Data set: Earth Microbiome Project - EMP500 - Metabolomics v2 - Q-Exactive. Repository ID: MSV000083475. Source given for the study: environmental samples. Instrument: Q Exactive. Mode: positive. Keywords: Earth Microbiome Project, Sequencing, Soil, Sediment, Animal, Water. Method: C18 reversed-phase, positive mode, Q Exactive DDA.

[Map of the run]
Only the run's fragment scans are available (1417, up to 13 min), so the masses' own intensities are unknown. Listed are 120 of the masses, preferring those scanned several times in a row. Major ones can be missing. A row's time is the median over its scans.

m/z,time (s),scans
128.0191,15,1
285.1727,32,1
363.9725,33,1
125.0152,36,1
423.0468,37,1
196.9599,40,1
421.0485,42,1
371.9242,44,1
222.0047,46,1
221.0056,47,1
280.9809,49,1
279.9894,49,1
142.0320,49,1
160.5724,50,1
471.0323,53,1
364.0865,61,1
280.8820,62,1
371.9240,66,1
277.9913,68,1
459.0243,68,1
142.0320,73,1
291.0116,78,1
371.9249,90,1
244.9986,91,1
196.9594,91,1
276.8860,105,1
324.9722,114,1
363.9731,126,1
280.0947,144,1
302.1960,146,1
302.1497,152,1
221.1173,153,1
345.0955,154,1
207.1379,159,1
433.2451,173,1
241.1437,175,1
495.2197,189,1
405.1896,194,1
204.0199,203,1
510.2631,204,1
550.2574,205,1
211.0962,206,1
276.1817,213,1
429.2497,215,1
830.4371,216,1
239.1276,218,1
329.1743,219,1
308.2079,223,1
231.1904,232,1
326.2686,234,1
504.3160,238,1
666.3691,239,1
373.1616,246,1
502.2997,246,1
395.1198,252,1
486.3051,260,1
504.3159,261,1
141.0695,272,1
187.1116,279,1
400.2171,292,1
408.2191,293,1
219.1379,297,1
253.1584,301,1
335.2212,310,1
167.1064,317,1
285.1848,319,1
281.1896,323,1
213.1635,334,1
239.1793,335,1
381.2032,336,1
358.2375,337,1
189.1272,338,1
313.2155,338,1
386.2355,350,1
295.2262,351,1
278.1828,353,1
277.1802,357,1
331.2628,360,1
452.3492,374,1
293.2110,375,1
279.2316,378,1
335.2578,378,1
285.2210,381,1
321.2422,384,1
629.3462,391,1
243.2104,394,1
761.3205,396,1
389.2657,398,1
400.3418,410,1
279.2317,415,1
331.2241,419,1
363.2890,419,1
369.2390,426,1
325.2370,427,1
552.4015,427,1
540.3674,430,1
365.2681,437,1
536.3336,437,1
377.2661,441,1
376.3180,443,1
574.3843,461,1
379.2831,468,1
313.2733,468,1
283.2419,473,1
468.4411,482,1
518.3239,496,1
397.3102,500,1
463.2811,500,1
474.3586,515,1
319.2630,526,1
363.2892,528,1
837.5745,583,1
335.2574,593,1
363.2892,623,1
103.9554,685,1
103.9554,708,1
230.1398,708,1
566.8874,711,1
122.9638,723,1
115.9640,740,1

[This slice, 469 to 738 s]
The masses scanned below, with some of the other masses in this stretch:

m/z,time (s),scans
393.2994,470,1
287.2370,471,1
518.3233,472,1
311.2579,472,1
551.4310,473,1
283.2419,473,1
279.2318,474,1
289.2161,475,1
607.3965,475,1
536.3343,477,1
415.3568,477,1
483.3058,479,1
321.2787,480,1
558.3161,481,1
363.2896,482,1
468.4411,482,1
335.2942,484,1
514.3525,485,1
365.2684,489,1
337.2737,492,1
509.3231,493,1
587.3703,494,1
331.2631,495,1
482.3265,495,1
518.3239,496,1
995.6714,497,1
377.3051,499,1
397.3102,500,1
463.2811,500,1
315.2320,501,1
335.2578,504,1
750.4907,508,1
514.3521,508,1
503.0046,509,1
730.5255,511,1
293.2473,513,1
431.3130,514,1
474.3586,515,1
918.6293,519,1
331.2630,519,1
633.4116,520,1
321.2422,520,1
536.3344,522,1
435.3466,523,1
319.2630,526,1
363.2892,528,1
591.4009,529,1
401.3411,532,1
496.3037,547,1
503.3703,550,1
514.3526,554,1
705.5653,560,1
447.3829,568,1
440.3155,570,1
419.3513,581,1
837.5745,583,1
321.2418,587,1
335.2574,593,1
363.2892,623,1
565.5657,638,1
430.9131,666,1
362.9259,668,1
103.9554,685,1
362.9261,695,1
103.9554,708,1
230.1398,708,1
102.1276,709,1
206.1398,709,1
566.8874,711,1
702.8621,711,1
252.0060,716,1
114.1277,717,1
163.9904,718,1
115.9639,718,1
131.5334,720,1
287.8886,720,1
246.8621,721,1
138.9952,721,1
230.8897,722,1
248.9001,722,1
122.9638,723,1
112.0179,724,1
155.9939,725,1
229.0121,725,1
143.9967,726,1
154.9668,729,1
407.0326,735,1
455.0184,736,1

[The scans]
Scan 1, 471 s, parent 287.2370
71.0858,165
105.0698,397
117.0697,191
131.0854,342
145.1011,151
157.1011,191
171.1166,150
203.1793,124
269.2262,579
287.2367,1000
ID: C20H31O+; most likely C20H32O2 as [M+H-H2O]+. No structure assigned.
Peaks:
  71.0858 C5H11+
  105.0698 C8H9+
  117.0697 C9H9+
  131.0854 C10H11+
  145.1011 C11H13+
  157.1011 C12H13+
  171.1166 C13H15+
  203.1793 C15H23+ (C5H8O lost)
  269.2262 C20H29+ (H2O lost)
  287.2367 C20H31O+ (precursor)

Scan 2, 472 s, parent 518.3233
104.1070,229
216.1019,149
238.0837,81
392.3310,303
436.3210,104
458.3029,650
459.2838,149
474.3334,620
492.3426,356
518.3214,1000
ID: Ion formula probably C31H45NNaO4+.
Peaks:
  104.1070 C5H14NO+
  216.1019 C13H14NO2+
  238.0837 C13H13NNaO2+
  392.3310 C28H42N+
  436.3210 C29H42NO2+ (C2H3NaO2 lost)
  458.3029 C29H41NNaO2+ (C2H4O2 lost)
  474.3334 C30H45NNaO2+ (CO2 lost)
  518.3214 C31H45NNaO4+ (precursor)

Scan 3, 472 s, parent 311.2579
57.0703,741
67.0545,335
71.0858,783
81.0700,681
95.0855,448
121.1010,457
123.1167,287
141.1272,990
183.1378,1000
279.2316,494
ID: C19H35O3+; most likely C19H34O3 as [M+H]+. No structure assigned.
Peaks:
  57.0703 C4H9+
  67.0545 C5H7+
  71.0858 C5H11+
  81.0700 C6H9+
  95.0855 C7H11+
  121.1010 C9H13+
  123.1167 C9H15+
  141.1272 C9H17O+
  183.1378 C11H19O2+
  279.2316 C18H31O2+ (CH4O lost)

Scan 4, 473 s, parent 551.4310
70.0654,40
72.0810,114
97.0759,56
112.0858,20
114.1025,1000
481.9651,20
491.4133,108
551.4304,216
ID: By mass alone: 114.1025 C5H12N3+, 97.0759 C5H9N2+, 72.0810 C4H10N+. Ranked ion formulas (unconfirmed): C34H55N4O2+, score 0.09.

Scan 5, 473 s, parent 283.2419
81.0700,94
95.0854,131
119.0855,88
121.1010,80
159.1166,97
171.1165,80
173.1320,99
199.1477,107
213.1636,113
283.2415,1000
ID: Ion formula probably C21H31+.
Peaks:
  81.0700 C6H9+
  95.0854 C7H11+
  119.0855 C9H11+
  121.1010 C9H13+
  159.1166 C12H15+
  171.1165 C13H15+
  173.1320 C13H17+
  199.1477 C15H19+ (C6H12 lost)
  213.1636 C16H21+ (C5H10 lost)
  283.2415 C21H31+ (precursor)

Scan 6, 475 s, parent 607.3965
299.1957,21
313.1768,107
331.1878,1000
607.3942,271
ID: C36H56NaO6+; most likely C36H56O6 as [M+Na]+. No structure assigned. Class: Benzene and substituted derivatives.
Peaks:
  313.1768 C18H26NaO3+
  331.1878 C18H28NaO4+
  607.3942 C36H56NaO6+ (precursor)

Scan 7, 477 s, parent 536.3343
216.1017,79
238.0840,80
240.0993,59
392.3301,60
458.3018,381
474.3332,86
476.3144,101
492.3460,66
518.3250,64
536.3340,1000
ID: Ion formula probably C31H47NNaO5+.
Chance of each structure for C31H47NO5 [M+Na]+:
  CC(=O)OC1CC2(C)C(CC(N)C3C4(C)CCC(O)C(C)C4CCC32C)C1=C(C=CC=C(C)C)C(=O)O 0.18
  CC(=O)OC1CC2(C)C(C1=C(C=CC=C(C)C)C(=O)O)C(N)CC1C3(C)CCC(O)C(C)C3CCC12C 0.14
  CC(=O)OC1CCC2(C)C(CCC3(C)C2CCC2C4C5(CCC4(C(C)=NO)OC5=O)CCC23C)C1(C)C 0.04
  Daphnezomine D, CC(=O)OC1CCC2(C)OC(O)C1(C)C2CCC12C3=[N+]([O-])C4C(CCC45CCCC51)C2CCC3C(C)C 0.03
  none of these 0.61
Peaks:
  216.1017 C13H14NO2+
  238.0840 C13H13NNaO2+
  240.0993 C13H15NNaO2+
  392.3301 C28H42N+
  458.3018 C29H41NNaO2+ (C2H6O3 lost)
  474.3332 C30H45NNaO2+ (CH2O3 lost)
  518.3250 C31H45NNaO4+ (H2O lost)
  536.3340 C31H47NNaO5+ (precursor)

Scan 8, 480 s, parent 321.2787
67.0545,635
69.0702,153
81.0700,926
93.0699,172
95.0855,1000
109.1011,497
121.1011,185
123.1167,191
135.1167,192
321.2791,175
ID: Composition C21H37O2+; not identified further.
Peaks:
  67.0545 C5H7+
  69.0702 C5H9+
  81.0700 C6H9+
  93.0699 C7H9+
  95.0855 C7H11+
  109.1011 C8H13+
  121.1011 C9H13+
  123.1167 C9H15+
  135.1167 C10H15+
  321.2791 C21H37O2+ (precursor)

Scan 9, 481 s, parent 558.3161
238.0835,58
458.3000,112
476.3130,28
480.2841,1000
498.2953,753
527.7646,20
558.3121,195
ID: Ion formula probably C26H50NNaO8P+.
Chance of each structure for C26H50NO8P [M+Na]+:
  CCCCCC(=O)NCCOP(=O)(O)OCC(COC=CCCCCCCCCC(C)C)OC(C)=O 0.17
  none of these 0.83
Peaks:
  458.3000 C22H46NNaO5P+
  480.2841 C24H44NNaO5P+ (C2H6O3 lost)
  498.2953 C24H46NNaO6P+ (C2H4O2 lost)
  558.3121 C26H50NNaO8P+ (precursor)

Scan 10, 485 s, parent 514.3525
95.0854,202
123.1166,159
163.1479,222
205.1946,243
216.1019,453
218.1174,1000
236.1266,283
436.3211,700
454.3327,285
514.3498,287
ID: C31H48NO5+; most likely C31H47NO5 as [M+H]+. No structure assigned.
Peaks:
  95.0854 C7H11+
  123.1166 C9H15+
  163.1479 C12H19+
  205.1946 C15H25+
  216.1019 C13H14NO2+
  218.1174 C13H16NO2+
  436.3211 C29H42NO2+ (C2H6O3 lost)
  514.3498 C31H48NO5+ (precursor)

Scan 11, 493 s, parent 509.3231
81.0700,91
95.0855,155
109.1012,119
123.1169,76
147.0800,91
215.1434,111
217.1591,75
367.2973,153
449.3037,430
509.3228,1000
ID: C30H46NaO5+; most likely C30H46O5 as [M+Na]+. No structure assigned.
Peaks:
  81.0700 C6H9+
  95.0855 C7H11+
  109.1012 C8H13+
  123.1169 C9H15+
  147.0800 C10H11O+
  215.1434 C15H19O+
  217.1591 C15H21O+
  367.2973 C24H40NaO+
  449.3037 C30H41O3+
  509.3228 C30H46NaO5+ (precursor)

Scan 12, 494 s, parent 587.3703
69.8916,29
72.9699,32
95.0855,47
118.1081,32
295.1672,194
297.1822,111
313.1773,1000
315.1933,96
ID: Ranked ion formulas (unconfirmed): C31H56O8P+, score 0.70; C36H52NaO5+, score 0.11. Top candidate: [M+H]+ of C31H55O8P. Assuming C31H56O8P+: peaks explained: 315.1933 C13H32O6P+, 313.1773 C13H30O6P+, 297.1822 C13H30O5P+, 295.1672 C13H28O5P+, 95.0855 C7H11+.

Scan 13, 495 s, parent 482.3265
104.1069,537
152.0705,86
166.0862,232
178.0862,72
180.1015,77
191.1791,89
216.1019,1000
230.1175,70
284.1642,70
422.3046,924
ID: Composition C30H44NO4+; not identified further.
Peaks:
  104.1069 C5H14NO+
  152.0705 C8H10NO2+
  166.0862 C9H12NO2+
  178.0862 C10H12NO2+
  180.1015 C10H14NO2+
  191.1791 C14H23+
  216.1019 C13H14NO2+
  230.1175 C14H16NO2+
  284.1642 C18H22NO2+
  422.3046 C28H40NO2+ (C2H4O2 lost)

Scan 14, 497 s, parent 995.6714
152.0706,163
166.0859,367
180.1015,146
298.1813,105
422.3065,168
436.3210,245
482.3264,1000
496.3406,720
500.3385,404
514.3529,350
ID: By mass alone: 152.0706 C8H10NO2+.

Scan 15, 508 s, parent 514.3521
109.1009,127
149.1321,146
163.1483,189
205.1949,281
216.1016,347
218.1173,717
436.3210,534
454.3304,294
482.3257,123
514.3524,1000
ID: Composition C31H48NO5+; not identified further.
Peaks:
  109.1009 C8H13+
  149.1321 C11H17+
  163.1483 C12H19+
  205.1949 C15H25+
  216.1016 C13H14NO2+
  218.1173 C13H16NO2+
  436.3210 C29H42NO2+ (C2H6O3 lost)
  454.3304 C29H44NO3+ (C2H4O2 lost)
  482.3257 C30H44NO4+ (CH4O lost)
  514.3524 C31H48NO5+ (precursor)

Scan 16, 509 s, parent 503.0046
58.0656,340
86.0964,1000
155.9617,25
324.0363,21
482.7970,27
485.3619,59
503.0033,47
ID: By mass alone: 86.0964 C5H12N+, 58.0656 C3H8N+. Commonly read as 86.0964 (leucine or isoleucine immonium), though other structures fit.

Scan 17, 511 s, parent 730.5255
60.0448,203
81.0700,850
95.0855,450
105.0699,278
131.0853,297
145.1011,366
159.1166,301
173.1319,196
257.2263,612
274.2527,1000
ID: Ranked ion formulas (unconfirmed): C43H72NO8+, score 0.76. Top candidate: [M+H]+ of C43H71NO8. Assuming C43H72NO8+: assigned product ions: 274.2527 C19H32N+, 257.2263 C19H29+, 173.1319 C13H17+, 159.1166 C12H15+, 145.1011 C11H13+, 131.0853 C10H11+, 105.0699 C8H9+, 95.0855 C7H11+, 81.0700 C6H9+, 60.0448 C2H6NO+.

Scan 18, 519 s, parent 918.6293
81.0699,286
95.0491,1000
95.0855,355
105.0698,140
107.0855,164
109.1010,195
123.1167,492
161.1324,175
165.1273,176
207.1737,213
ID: By mass alone: 165.1273 C11H17O+, 161.1324 C12H17+, 123.1167 C9H15+, 109.1010 C8H13+, 107.0855 C8H11+, 105.0698 C8H9+, 95.0855 C7H11+, 95.0491 C6H7O+, 81.0699 C6H9+.

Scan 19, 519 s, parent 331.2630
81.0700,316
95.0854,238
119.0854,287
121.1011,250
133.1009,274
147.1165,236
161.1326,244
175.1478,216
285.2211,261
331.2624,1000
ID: FA 20:5 ethyl ester, C22H34O2, [M+H]+ (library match). Double-bond position and branching are not determined. Compound class: fatty acid ester.
Peaks:
  81.0700 C6H9+
  95.0854 C7H11+
  119.0854 C9H11+
  121.1011 C9H13+
  133.1009 C10H13+
  147.1165 C11H15+
  161.1326 C12H17+
  175.1478 C13H19+
  285.2211 C20H29O+ (C2H6O lost)
  331.2624 C22H35O2+ (precursor)

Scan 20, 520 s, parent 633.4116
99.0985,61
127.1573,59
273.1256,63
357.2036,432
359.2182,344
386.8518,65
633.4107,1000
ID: Ranked ion formulas (unconfirmed): C33H62O9P+, score 0.28.

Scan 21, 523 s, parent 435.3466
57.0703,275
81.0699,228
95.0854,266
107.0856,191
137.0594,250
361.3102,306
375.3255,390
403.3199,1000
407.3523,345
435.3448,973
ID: Composition C27H47O4+; not identified further.
Peaks:
  57.0703 C4H9+
  81.0699 C6H9+
  95.0854 C7H11+
  107.0856 C8H11+
  137.0594 C8H9O2+
  361.3102 C24H41O2+ (C3H6O2 lost)
  375.3255 C25H43O2+ (C2H4O2 lost)
  403.3199 C26H43O3+ (CH4O lost)
  407.3523 C26H47O3+ (CO lost)
  435.3448 C27H47O4+ (precursor)

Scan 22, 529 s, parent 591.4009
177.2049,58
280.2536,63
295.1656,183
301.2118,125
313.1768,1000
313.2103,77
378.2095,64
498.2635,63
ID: C36H56NaO5+; most likely C36H56O5 as [M+Na]+. No structure assigned. Another ion of the same compound would help confirm this.
Peaks:
  295.1656 C18H24NaO2+
  313.1768 C18H26NaO3+

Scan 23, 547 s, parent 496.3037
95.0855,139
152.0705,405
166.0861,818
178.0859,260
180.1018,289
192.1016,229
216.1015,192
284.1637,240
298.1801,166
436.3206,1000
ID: By mass alone: 166.0861 C9H12NO2+, 152.0705 C8H10NO2+, 95.0855 C7H11+.

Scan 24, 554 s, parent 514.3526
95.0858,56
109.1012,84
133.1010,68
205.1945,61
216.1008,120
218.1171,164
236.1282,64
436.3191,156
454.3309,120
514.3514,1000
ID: C31H48NO5+; most likely C31H47NO5 as [M+H]+. No structure assigned.
Peaks:
  95.0858 C7H11+
  109.1012 C8H13+
  133.1010 C10H13+
  205.1945 C15H25+
  216.1008 C13H14NO2+
  218.1171 C13H16NO2+
  236.1282 C13H18NO3+
  436.3191 C26H44O5+•
  454.3309 C29H44NO3+ (C2H4O2 lost)
  514.3514 C31H48NO5+ (precursor)

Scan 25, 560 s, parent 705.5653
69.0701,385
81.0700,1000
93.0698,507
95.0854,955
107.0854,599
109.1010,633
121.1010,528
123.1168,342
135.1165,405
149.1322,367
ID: Ranked ion formulas (unconfirmed): C43H77O7+, score 0.87. Top candidate: [M+H]+ of C43H76O7. Assuming C43H77O7+: peaks explained: 149.1322 C11H17+, 135.1165 C10H15+, 123.1168 C9H15+, 121.1010 C9H13+, 109.1010 C8H13+, 107.0854 C8H11+, 95.0854 C7H11+, 93.0698 C7H9+, 81.0700 C6H9+, 69.0701 C5H9+.

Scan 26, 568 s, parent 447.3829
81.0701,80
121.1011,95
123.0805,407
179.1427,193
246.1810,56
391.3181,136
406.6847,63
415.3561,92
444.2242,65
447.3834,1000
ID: Ion formula probably C29H51O3+.
Chance of each structure for C29H50O3 [M+H]+:
  8,14-dihydroxynonacosa-5,10,17,23-tetraen-2-one, CCCCCC=CCCCCC=CCCC(O)CCC=CCC(O)CC=CCCC(C)=O 0.07
  COC1C=C2CC(O)CCC2(C)C2CCC3(C)C(C(C)C(O)CC(C)C(C)C)CCC3C12 0.03
  none of these 0.90
Peaks:
  81.0701 C6H9+
  121.1011 C9H13+
  123.0805 C8H11O+
  179.1427 C12H19O+
  415.3561 C28H47O2+ (CH4O lost)
  447.3834 C29H51O3+ (precursor)

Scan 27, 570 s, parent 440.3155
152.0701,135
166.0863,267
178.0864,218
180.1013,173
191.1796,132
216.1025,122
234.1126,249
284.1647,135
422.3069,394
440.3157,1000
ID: Composition C28H42NO3+; not identified further.
Peaks:
  152.0701 C8H10NO2+
  166.0863 C9H12NO2+
  178.0864 C10H12NO2+
  180.1013 C10H14NO2+
  191.1796 C14H23+
  216.1025 C13H14NO2+
  234.1126 C13H16NO3+
  284.1647 C18H22NO2+
  440.3157 C28H42NO3+ (precursor)

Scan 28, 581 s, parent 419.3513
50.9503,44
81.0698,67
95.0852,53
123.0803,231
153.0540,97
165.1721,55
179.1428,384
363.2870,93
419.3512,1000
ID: Ion formula probably C27H47O3+.
Chance of each structure for C27H46O3 [M+H]+:
  CCC(C)(C)C(CC(C)(C)C)C1C=CC(OCC(=O)OC(C)(C)C2CCCC2)=CC1 0.12
  methyl 4-nonadecoxybenzoate, CCCCCCCCCCCCCCCCCCCOc1ccc(C(=O)OC)cc1 0.04
  CC(CCCC(C)(C)O)C1CCC2C(=CCC3=CC(O)C(C)C(O)C3)CCCC21C 0.03
  none of these 0.81
Peaks:
  81.0698 C6H9+
  95.0852 C7H11+
  123.0803 C8H11O+
  153.0540 C8H9O3+
  179.1428 C12H19O+
  419.3512 C27H47O3+ (precursor)

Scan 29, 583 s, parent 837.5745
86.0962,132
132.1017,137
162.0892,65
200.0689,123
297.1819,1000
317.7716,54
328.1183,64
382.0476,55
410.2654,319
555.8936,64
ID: By mass alone: 132.1017 C6H14NO2+, 86.0962 C5H12N+.

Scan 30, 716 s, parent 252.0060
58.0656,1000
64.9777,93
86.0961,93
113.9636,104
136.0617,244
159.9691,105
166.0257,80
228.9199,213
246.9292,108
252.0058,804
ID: No annotation.

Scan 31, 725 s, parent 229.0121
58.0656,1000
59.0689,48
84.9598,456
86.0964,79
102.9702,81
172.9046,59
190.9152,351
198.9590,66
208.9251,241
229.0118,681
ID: Reads as inorganic or metal-containing ion.

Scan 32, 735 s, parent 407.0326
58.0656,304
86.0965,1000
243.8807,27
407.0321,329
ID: C15H25Br2N2O+; most likely C15H24Br2N2O as [M+H]+. No structure assigned. Class: Benzene and substituted derivatives.
Chance of each structure for C15H24Br2N2O [M+H]+:
  Aplysamine-1, CN(C)CCCOc1c(Br)cc(CCN(C)C)cc1Br 0.46
  CNCCCc1cc(Br)c(OCCCN(C)C)c(Br)c1 (in silico) 0.03
  none of these 0.51
Peaks:
  58.0656 C3H8N+
  86.0965 C5H12N+
  407.0321 C15H25Br2N2O+ (precursor)

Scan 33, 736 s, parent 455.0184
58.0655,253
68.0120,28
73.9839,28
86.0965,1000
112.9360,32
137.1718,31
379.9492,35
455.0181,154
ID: By mass alone: 86.0965 C5H12N+, 58.0655 C3H8N+. Commonly read as 86.0965 (leucine or isoleucine immonium), though other structures fit. Ranked ion formulas (unconfirmed): C15H16N2NaO9S2+, score 0.18.

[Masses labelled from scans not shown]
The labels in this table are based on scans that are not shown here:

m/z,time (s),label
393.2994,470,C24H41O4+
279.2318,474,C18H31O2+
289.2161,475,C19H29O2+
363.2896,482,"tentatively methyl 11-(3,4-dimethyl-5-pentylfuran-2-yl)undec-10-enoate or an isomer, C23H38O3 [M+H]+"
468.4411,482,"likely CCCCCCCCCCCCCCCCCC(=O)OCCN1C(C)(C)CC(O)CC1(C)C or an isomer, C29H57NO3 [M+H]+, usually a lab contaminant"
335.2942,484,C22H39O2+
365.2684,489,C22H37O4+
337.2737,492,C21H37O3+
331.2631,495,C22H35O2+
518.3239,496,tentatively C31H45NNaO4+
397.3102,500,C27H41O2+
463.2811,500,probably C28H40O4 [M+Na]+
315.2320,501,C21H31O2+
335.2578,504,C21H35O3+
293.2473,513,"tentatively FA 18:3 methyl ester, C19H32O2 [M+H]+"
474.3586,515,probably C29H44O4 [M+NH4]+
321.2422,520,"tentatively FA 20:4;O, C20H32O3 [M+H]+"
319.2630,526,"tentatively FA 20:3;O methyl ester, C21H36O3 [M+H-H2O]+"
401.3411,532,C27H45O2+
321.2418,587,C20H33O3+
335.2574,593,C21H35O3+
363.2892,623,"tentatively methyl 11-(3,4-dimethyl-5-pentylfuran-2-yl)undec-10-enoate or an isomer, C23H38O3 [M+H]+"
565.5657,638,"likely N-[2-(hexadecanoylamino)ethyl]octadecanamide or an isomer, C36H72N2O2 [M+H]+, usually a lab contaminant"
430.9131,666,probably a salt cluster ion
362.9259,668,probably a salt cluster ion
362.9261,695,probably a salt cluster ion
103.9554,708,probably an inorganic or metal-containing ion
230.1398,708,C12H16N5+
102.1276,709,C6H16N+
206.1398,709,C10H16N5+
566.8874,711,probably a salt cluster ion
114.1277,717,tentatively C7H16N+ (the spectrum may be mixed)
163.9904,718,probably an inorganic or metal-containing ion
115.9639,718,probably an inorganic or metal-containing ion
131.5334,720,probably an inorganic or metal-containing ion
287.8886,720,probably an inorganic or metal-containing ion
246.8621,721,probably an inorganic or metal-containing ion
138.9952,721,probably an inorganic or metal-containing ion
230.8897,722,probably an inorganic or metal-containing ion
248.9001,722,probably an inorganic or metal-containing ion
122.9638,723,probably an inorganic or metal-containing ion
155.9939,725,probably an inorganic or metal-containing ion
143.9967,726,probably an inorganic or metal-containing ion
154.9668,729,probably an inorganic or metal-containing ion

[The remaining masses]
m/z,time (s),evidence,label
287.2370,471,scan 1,probably C20H32O2 [M+H-H2O]+
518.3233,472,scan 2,tentatively C31H45NNaO4+
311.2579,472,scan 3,probably C19H34O3 [M+H]+
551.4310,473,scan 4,unassigned
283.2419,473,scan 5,tentatively C21H31+
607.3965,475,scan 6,probably C36H56O6 [M+Na]+
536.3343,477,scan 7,tentatively C31H47NNaO5+
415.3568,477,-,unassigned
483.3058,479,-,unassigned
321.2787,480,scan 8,C21H37O2+
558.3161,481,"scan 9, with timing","tentatively C26H50NNaO8P+, though it may just be [M+2Na-H]+ of the molecule that gives 514.3525 (C31H47NO5)"
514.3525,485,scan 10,probably C31H47NO5 [M+H]+
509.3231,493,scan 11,probably C30H46O5 [M+Na]+
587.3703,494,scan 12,unassigned
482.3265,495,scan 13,C30H44NO4+
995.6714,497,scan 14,unassigned
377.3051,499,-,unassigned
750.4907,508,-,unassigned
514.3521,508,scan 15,C31H48NO5+
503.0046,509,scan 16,unassigned
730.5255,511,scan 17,unassigned
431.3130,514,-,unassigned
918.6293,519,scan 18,unassigned
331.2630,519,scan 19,"putatively FA 20:5 ethyl ester, C22H34O2 [M+H]+"
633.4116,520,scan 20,unassigned
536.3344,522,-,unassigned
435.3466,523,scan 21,C27H47O4+
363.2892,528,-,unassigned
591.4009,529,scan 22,probably C36H56O5 [M+Na]+
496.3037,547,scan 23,unassigned
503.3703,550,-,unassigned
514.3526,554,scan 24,probably C31H47NO5 [M+H]+
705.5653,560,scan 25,unassigned
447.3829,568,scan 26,tentatively C29H51O3+
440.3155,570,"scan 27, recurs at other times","C28H42NO3+ (perhaps background, or a peak's tail)"
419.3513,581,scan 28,tentatively C27H47O3+
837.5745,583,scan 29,unassigned
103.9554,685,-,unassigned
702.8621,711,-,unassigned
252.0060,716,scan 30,unassigned
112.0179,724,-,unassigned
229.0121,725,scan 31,probably an inorganic or metal-containing ion
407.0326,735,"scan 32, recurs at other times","probably C15H24Br2N2O [M+H]+ (perhaps background, or a peak's tail)"
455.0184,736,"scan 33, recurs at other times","unassigned (perhaps background, or a peak's tail)"